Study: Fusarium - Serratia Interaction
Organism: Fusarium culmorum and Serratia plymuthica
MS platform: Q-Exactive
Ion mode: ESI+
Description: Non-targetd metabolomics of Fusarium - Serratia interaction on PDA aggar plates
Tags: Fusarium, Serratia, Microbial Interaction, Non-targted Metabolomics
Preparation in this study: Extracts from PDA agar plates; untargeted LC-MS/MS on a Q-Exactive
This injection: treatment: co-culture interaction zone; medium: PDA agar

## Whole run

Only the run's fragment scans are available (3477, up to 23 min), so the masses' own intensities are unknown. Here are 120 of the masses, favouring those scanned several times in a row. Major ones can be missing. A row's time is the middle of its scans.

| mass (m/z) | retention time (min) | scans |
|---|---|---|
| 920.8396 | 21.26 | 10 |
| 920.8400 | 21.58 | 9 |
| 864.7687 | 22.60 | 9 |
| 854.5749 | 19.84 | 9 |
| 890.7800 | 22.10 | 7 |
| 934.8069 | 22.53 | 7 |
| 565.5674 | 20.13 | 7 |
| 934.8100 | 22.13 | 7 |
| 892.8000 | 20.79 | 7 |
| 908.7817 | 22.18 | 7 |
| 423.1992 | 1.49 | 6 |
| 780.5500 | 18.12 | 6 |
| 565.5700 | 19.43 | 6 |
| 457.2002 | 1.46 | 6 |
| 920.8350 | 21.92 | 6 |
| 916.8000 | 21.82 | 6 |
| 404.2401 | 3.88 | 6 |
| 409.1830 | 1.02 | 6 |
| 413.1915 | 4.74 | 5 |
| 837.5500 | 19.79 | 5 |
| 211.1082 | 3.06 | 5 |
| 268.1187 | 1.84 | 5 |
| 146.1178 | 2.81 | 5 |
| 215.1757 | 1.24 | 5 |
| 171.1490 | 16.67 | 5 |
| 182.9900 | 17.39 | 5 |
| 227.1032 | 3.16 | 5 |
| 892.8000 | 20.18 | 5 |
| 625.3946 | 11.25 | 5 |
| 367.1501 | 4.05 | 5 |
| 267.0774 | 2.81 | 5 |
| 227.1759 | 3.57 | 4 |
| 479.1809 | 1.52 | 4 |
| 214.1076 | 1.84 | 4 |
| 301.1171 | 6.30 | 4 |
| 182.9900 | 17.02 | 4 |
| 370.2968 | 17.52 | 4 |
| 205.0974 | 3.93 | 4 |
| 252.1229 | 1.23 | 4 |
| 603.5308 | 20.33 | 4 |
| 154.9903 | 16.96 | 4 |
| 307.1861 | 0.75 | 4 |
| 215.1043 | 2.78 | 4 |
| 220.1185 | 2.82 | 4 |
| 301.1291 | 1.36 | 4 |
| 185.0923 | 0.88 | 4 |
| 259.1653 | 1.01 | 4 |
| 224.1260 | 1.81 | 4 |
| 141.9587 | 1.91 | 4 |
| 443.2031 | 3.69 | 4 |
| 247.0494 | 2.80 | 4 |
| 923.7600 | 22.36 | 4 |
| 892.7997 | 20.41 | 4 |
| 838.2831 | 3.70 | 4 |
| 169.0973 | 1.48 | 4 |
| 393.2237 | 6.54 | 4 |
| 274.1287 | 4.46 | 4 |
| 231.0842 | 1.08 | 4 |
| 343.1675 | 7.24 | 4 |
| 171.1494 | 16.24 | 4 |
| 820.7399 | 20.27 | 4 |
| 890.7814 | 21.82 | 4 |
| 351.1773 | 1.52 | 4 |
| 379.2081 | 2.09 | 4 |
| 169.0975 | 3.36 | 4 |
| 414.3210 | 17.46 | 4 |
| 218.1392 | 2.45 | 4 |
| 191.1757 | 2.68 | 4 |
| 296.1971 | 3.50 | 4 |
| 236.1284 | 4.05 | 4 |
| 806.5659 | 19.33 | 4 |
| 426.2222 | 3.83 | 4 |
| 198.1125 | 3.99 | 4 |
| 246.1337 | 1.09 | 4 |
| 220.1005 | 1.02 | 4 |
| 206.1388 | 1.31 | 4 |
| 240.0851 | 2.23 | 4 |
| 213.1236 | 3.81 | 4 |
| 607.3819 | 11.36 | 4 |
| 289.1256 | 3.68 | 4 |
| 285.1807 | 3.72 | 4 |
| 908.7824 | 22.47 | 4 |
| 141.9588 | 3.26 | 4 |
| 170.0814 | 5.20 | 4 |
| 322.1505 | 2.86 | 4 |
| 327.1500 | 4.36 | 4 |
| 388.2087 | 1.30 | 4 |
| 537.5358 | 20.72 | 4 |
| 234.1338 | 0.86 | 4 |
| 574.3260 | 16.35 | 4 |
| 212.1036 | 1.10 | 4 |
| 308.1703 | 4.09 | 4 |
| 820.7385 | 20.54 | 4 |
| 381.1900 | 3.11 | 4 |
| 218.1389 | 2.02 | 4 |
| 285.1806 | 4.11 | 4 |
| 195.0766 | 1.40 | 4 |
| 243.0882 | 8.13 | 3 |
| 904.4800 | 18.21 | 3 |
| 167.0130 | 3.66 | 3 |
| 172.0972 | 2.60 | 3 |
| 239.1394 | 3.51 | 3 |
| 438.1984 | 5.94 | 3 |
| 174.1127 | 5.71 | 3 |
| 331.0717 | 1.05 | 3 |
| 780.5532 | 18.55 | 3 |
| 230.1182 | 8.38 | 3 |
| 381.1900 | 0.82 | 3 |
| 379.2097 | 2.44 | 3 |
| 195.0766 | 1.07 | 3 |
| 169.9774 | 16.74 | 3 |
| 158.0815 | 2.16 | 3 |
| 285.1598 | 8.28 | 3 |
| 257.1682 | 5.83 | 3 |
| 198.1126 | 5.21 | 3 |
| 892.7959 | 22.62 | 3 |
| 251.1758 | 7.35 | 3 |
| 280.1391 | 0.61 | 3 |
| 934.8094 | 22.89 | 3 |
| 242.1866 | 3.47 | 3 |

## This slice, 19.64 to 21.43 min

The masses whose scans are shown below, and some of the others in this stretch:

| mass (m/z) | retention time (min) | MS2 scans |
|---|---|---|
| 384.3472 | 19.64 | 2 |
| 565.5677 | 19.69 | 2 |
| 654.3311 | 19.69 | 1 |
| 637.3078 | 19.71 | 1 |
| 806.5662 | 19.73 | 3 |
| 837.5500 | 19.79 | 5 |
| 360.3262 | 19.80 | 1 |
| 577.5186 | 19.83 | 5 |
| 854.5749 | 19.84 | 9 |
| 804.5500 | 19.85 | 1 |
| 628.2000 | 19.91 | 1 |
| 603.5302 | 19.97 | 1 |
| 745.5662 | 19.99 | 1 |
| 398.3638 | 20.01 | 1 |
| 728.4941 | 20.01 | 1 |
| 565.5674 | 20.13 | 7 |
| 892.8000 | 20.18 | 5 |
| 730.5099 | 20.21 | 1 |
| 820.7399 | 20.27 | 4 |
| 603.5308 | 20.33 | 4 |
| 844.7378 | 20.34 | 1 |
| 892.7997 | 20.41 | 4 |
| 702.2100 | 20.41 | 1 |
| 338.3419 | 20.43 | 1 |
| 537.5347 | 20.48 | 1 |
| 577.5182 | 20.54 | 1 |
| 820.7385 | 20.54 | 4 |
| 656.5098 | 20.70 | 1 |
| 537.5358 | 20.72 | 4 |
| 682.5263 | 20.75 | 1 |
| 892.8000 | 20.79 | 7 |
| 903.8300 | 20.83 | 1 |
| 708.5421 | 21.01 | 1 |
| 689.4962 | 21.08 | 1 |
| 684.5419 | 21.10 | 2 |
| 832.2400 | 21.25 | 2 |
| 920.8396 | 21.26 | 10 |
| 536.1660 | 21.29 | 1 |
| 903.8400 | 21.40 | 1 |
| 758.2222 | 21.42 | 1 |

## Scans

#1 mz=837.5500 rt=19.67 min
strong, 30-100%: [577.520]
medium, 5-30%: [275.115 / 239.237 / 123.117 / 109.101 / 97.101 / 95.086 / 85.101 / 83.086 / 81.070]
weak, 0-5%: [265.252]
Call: C43H82O13P+; most likely C43H81O13P as [M+H]+. No structure assigned. Confidence 0.94. Class: Glycerophospholipids.
Peak assignments:
- 81.070 = C6H9+
- 83.086 = C6H11+
- 85.101 = C6H13+
- 95.086 = C7H11+
- 97.101 = C7H13+
- 109.101 = C8H13+
- 123.117 = C9H15+
- 239.237 = C16H31O+
- 265.252 = C18H33O+
- 577.520 = C37H69O4+

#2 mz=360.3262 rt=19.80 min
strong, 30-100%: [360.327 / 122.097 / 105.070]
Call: C24H42NO+; most likely C24H41NO as [M+H]+. No structure assigned. Confidence 1.00. Class: Fatty Acyls.
Peak assignments:
- 105.070 = C8H9+
- 122.097 = C8H12N+
- 360.327 = C24H42NO+ (precursor)

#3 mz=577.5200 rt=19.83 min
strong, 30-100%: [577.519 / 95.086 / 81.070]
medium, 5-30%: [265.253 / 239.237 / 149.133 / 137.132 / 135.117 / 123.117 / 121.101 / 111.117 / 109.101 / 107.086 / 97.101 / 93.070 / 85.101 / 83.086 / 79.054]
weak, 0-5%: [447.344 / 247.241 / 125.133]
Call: Composition C37H69O4+; not identified further. Confidence 1.00. Class: Glycerolipids.
Peak assignments:
- 79.054 = C6H7+
- 81.070 = C6H9+
- 83.086 = C6H11+
- 85.101 = C6H13+
- 93.070 = C7H9+
- 95.086 = C7H11+
- 97.101 = C7H13+
- 107.086 = C8H11+
- 109.101 = C8H13+
- 111.117 = C8H15+
- 121.101 = C9H13+
- 123.117 = C9H15+
- 125.133 = C9H17+
- 135.117 = C10H15+
- 137.132 = C10H17+
- 149.133 = C11H17+
- 239.237 = C16H31O+
- 247.241 = C18H31+
- 265.253 = C18H33O+
- 577.519 = C37H69O4+ (precursor)

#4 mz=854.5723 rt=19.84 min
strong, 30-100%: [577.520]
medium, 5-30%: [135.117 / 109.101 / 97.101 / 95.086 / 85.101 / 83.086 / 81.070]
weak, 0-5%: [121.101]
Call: Appears at about the same time as scan 1, and the two masses fit one molecule, C43H81O13P, as [M+H]+ there and [M+NH4]+ here. Fragments are those of a phosphatidylinositol. Mass fits PI 34:1, C43H81O13P, as [M+NH4]+.
Peak assignments:
- 81.070 = C6H9+
- 83.086 = C6H11+
- 85.101 = C6H13+
- 95.086 = C7H11+
- 97.101 = C7H13+
- 109.101 = C8H13+
- 121.101 = C9H13+
- 135.117 = C10H15+
- 577.520 = C37H69O4+

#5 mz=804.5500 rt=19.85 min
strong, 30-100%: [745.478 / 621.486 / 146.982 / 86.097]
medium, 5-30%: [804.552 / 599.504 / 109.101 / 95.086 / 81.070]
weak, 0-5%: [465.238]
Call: Tentatively the lipid PC 36:4 (C44H80NO8P, [M+Na]+). Confidence 0.60.
Peak assignments:
- 81.070 = C6H9+
- 86.097 = C5H12N+
- 95.086 = C7H11+
- 109.101 = C8H13+
- 146.982 = C2H5NaO4P+
- 745.478 = C41H71NaO8P+
- 804.552 = C44H80NNaO8P+ (precursor)

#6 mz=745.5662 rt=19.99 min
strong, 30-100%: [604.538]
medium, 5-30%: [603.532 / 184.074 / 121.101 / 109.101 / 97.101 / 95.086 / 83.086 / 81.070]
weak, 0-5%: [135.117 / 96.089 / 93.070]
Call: Low-mass fragments fit 121.101 C9H13+, 109.101 C8H13+, 97.101 C7H13+, 95.086 C7H11+, 83.086 C6H11+, 81.070 C6H9+. No confident formula. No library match.

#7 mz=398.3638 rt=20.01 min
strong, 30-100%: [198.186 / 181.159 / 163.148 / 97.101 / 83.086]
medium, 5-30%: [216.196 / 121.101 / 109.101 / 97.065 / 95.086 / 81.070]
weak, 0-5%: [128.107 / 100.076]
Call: C24H48NO3+; most likely C24H47NO3 as [M+H]+. No structure assigned. Confidence 0.99. Class: Fatty Acyls.
Possible structures for C24H47NO3 [M+H]+ (probability):
- 0.13 12-(dodecanoylamino)dodecanoic acid, CCCCCCCCCCCC(=O)NCCCCCCCCCCCC(=O)O
- 0.08 CCCCCCCCCCCC(=O)OC(CCCCCCCCC)CC(N)=O (in silico)
- 0.79 other
Peak assignments:
- 81.070 = C6H9+
- 83.086 = C6H11+
- 95.086 = C7H11+
- 97.065 = C6H9O+
- 97.101 = C7H13+
- 100.076 = C5H10NO+
- 109.101 = C8H13+
- 121.101 = C9H13+
- 128.107 = C7H14NO+
- 163.148 = C12H19+
- 181.159 = C12H21O+
- 198.186 = C12H24NO+
- 216.196 = C12H26NO2+

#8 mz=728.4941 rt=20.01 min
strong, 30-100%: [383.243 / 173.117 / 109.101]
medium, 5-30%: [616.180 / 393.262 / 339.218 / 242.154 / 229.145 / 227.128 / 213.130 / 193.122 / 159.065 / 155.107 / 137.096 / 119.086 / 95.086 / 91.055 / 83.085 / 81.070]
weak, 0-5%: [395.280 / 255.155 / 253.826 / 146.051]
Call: Candidate ion formulas, none certain: C39H70NO11+ 0.58. If C39H70NO11+: fragment formulas: 395.280 C23H39O5+, 393.262 C23H37O5+, 383.243 C21H35O6+, 339.218 C19H31O5+, 242.154 C16H20NO+, 227.128 C12H19O4+, 193.122 C12H17O2+, 173.117 C9H17O3+, 159.065 C7H11O4+, 155.107 C9H15O2+, 137.096 C9H13O+, 119.086 C9H11+, 109.101 C8H13+, 95.086 C7H11+, 91.055 C7H7+, 83.085 C6H11+, 81.070 C6H9+. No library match.

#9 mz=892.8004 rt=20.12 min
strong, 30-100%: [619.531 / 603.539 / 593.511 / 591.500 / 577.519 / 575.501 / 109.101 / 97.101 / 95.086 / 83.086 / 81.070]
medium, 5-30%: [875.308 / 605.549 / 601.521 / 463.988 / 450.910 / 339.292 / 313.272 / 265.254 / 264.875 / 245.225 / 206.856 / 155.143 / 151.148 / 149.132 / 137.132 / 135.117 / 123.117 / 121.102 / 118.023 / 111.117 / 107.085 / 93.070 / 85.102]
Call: Ion formula probably C55H106NO7+.
Peak assignments:
- 81.070 = C6H9+
- 83.086 = C6H11+
- 85.102 = C6H13+
- 93.070 = C7H9+
- 95.086 = C7H11+
- 97.101 = C7H13+
- 107.085 = C8H11+
- 109.101 = C8H13+
- 111.117 = C8H15+
- 121.102 = C9H13+
- 123.117 = C9H15+
- 135.117 = C10H15+
- 137.132 = C10H17+
- 149.132 = C11H17+
- 151.148 = C11H19+
- 155.143 = C10H19O+
- 265.254 = C18H33O+
- 313.272 = C19H37O3+
- 575.501 = C37H67O4+
- 577.519 = C37H69O4+
- 591.500 = C37H67O5+
- 605.549 = C39H73O4+
- 619.531 = C39H71O5+

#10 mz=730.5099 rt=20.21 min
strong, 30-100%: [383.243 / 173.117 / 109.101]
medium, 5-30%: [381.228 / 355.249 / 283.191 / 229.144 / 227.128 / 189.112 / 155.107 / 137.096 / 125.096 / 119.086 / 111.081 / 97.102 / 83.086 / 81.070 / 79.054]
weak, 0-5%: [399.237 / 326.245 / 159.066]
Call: C39H72NO11+; most likely C39H68O11 as [M+NH4]+. No structure assigned. Confidence 0.80.
Peak assignments:
- 79.054 = C6H7+
- 81.070 = C6H9+
- 83.086 = C6H11+
- 97.102 = C7H13+
- 109.101 = C8H13+
- 111.081 = C7H11O+
- 119.086 = C9H11+
- 125.096 = C8H13O+
- 137.096 = C9H13O+
- 155.107 = C9H15O2+
- 159.066 = C7H11O4+
- 173.117 = C9H17O3+
- 189.112 = C9H17O4+
- 227.128 = C12H19O4+
- 229.144 = C12H21O4+
- 283.191 = C16H27O4+
- 355.249 = C20H35O5+
- 381.228 = C21H33O6+
- 383.243 = C21H35O6+
- 399.237 = C21H35O7+

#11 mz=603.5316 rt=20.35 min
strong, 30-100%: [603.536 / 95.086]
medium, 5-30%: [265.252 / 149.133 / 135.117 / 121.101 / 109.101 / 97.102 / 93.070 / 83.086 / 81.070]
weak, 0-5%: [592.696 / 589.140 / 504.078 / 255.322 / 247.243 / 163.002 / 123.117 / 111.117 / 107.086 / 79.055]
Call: Composition C39H71O4+; not identified further. Confidence 1.00.
Peak assignments:
- 79.055 = C6H7+
- 81.070 = C6H9+
- 83.086 = C6H11+
- 93.070 = C7H9+
- 95.086 = C7H11+
- 97.102 = C7H13+
- 107.086 = C8H11+
- 109.101 = C8H13+
- 111.117 = C8H15+
- 121.101 = C9H13+
- 123.117 = C9H15+
- 135.117 = C10H15+
- 149.133 = C11H17+
- 247.243 = C18H31+
- 265.252 = C18H33O+
- 603.536 = C39H71O4+ (precursor)

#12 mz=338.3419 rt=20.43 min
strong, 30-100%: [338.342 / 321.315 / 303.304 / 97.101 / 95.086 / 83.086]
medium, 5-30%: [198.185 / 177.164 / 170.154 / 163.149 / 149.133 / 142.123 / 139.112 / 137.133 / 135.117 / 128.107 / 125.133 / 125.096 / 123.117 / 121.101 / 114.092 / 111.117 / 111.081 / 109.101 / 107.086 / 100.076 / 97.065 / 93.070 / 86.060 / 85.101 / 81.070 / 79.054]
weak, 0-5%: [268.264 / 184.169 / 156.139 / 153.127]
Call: C22H44NO+; most likely C22H43NO as [M+H]+. No structure assigned. Confidence 0.96.
Peak assignments:
- 79.054 = C6H7+
- 81.070 = C6H9+
- 83.086 = C6H11+
- 85.101 = C6H13+
- 86.060 = C4H8NO+
- 93.070 = C7H9+
- 95.086 = C7H11+
- 97.065 = C6H9O+
- 97.101 = C7H13+
- 100.076 = C5H10NO+
- 107.086 = C8H11+
- 109.101 = C8H13+
- 111.081 = C7H11O+
- 111.117 = C8H15+
- 114.092 = C6H12NO+
- 121.101 = C9H13+
- 123.117 = C9H15+
- 125.096 = C8H13O+
- 125.133 = C9H17+
- 128.107 = C7H14NO+
- 135.117 = C10H15+
- 137.133 = C10H17+
- 139.112 = C9H15O+
- 142.123 = C8H16NO+
- 149.133 = C11H17+
- 153.127 = C10H17O+
- 156.139 = C9H18NO+
- 163.149 = C12H19+
- 170.154 = C10H20NO+
- 177.164 = C13H21+
- 184.169 = C11H22NO+
- 198.185 = C12H24NO+
- 268.264 = C17H34NO+
- 303.304 = C22H39+
- 321.315 = C22H41O+
- 338.342 = C22H44NO+ (precursor)

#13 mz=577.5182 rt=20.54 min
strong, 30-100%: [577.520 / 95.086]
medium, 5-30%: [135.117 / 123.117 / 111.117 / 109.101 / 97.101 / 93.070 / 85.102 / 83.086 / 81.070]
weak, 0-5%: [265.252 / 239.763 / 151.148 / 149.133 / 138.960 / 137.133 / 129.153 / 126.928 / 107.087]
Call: Composition C37H69O4+; not identified further. Confidence 1.00. Class: Glycerolipids.
Peak assignments:
- 81.070 = C6H9+
- 83.086 = C6H11+
- 85.102 = C6H13+
- 93.070 = C7H9+
- 95.086 = C7H11+
- 97.101 = C7H13+
- 107.087 = C8H11+
- 109.101 = C8H13+
- 111.117 = C8H15+
- 123.117 = C9H15+
- 135.117 = C10H15+
- 137.133 = C10H17+
- 149.133 = C11H17+
- 151.148 = C11H19+
- 265.252 = C18H33O+
- 577.520 = C37H69O4+ (precursor)

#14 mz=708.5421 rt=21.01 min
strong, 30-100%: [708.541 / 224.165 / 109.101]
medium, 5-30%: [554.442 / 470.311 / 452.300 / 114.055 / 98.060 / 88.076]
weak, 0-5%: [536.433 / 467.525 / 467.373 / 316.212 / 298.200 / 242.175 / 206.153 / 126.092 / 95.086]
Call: Candidate ion formulas, none certain: C41H74NO8+ 0.89. The first would be C41H73NO8 as [M+H]+. If C41H74NO8+: assigned ions: 554.442 C32H60NO6+, 536.433 C32H58NO5+, 470.311 C25H44NO7+, 467.373 C28H51O5+, 452.300 C25H42NO6+, 316.212 C16H30NO5+, 242.175 C13H24NO3+, 224.165 C13H22NO2+, 206.153 C13H20NO+, 126.092 C7H12NO+, 114.055 C5H8NO2+, 109.101 C8H13+, 98.060 C5H8NO+, 95.086 C7H11+, 88.076 C4H10NO+. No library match.

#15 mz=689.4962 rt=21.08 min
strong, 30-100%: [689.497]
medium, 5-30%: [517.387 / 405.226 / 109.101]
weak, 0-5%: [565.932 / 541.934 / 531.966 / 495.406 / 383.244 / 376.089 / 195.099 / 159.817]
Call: Ion formula probably C39H70NaO8+.
Peak assignments:
- 109.101 = C8H13+
- 195.099 = C9H16NaO3+
- 383.244 = C21H35O6+
- 405.226 = C21H34NaO6+
- 495.406 = C30H55O5+
- 689.497 = C39H70NaO8+ (precursor)

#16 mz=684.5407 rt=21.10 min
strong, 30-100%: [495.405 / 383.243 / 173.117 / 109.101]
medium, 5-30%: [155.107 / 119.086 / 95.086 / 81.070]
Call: Ion formula probably C39H74NO8+.
Peak assignments:
- 81.070 = C6H9+
- 95.086 = C7H11+
- 109.101 = C8H13+
- 119.086 = C9H11+
- 155.107 = C9H15O2+
- 173.117 = C9H17O3+
- 383.243 = C21H35O6+
- 495.405 = C30H55O5+

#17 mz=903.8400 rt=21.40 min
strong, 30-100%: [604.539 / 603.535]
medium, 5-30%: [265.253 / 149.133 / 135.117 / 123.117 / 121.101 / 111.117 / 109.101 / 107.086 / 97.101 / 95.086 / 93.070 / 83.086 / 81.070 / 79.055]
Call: Ion formula probably C58H111O6+. Confidence 0.86.
Peak assignments:
- 79.055 = C6H7+
- 81.070 = C6H9+
- 83.086 = C6H11+
- 93.070 = C7H9+
- 95.086 = C7H11+
- 97.101 = C7H13+
- 107.086 = C8H11+
- 109.101 = C8H13+
- 111.117 = C8H15+
- 121.101 = C9H13+
- 123.117 = C9H15+
- 135.117 = C10H15+
- 149.133 = C11H17+
- 265.253 = C18H33O+
- 603.535 = C39H71O4+

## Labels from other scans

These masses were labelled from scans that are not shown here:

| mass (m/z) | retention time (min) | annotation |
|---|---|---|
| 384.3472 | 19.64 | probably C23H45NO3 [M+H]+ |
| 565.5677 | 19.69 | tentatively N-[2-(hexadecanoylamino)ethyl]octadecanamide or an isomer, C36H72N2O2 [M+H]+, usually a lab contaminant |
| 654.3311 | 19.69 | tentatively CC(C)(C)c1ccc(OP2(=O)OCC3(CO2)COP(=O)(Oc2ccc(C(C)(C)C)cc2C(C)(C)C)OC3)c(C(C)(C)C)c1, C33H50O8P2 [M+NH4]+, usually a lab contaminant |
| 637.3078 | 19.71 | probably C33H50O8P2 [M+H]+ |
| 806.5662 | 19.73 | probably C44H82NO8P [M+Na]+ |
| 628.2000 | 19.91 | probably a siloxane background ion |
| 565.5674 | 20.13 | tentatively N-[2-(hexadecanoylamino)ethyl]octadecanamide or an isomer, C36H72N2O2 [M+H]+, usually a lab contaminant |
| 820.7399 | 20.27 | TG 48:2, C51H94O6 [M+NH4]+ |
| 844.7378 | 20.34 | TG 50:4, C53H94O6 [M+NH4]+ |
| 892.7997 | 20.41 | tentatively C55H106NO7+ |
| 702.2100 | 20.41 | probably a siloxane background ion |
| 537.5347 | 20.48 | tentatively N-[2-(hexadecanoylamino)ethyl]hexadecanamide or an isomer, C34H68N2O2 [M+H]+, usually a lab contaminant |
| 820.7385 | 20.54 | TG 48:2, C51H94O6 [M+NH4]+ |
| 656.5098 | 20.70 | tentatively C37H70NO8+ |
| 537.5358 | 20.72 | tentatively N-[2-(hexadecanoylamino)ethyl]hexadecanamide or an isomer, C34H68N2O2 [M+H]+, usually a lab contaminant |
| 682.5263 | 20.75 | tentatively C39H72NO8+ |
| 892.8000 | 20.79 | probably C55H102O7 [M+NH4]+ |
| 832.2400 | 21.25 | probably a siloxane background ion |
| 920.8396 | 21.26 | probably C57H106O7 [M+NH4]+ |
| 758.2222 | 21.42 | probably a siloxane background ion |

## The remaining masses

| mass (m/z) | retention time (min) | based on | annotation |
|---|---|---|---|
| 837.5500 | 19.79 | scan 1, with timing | probably [M+H]+ of the molecule that gives 854.5749 (PI 34:1) |
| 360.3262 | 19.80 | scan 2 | probably C24H41NO [M+H]+ |
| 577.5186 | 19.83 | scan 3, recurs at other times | C37H69O4+ (perhaps background, or a peak's tail) |
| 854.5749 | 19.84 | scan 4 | PI 34:1, C43H81O13P [M+NH4]+ |
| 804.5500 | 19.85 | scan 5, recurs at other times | tentatively PC 36:4, C44H80NO8P [M+Na]+ (perhaps background, or a peak's tail) |
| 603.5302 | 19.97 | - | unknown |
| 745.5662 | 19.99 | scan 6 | unknown |
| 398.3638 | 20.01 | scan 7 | probably C24H47NO3 [M+H]+ |
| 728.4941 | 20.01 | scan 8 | unknown |
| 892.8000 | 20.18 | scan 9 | tentatively C55H106NO7+ |
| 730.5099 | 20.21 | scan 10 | probably C39H68O11 [M+NH4]+ |
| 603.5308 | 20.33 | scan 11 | C39H71O4+ |
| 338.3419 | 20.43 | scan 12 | probably C22H43NO [M+H]+ |
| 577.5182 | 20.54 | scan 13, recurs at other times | C37H69O4+ (perhaps background, or a peak's tail) |
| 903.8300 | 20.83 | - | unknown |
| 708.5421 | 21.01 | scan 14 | unknown |
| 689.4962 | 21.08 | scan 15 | tentatively C39H70NaO8+ |
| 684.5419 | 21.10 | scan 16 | tentatively C39H74NO8+ |
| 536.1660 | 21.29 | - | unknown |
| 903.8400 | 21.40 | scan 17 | tentatively C58H111O6+ |

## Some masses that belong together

- At 19.84 min, 2 masses probably come from one molecule, PI 34:1 (C43H81O13P): 854.5749 [M+NH4]+ and 837.5500 [M+H]+.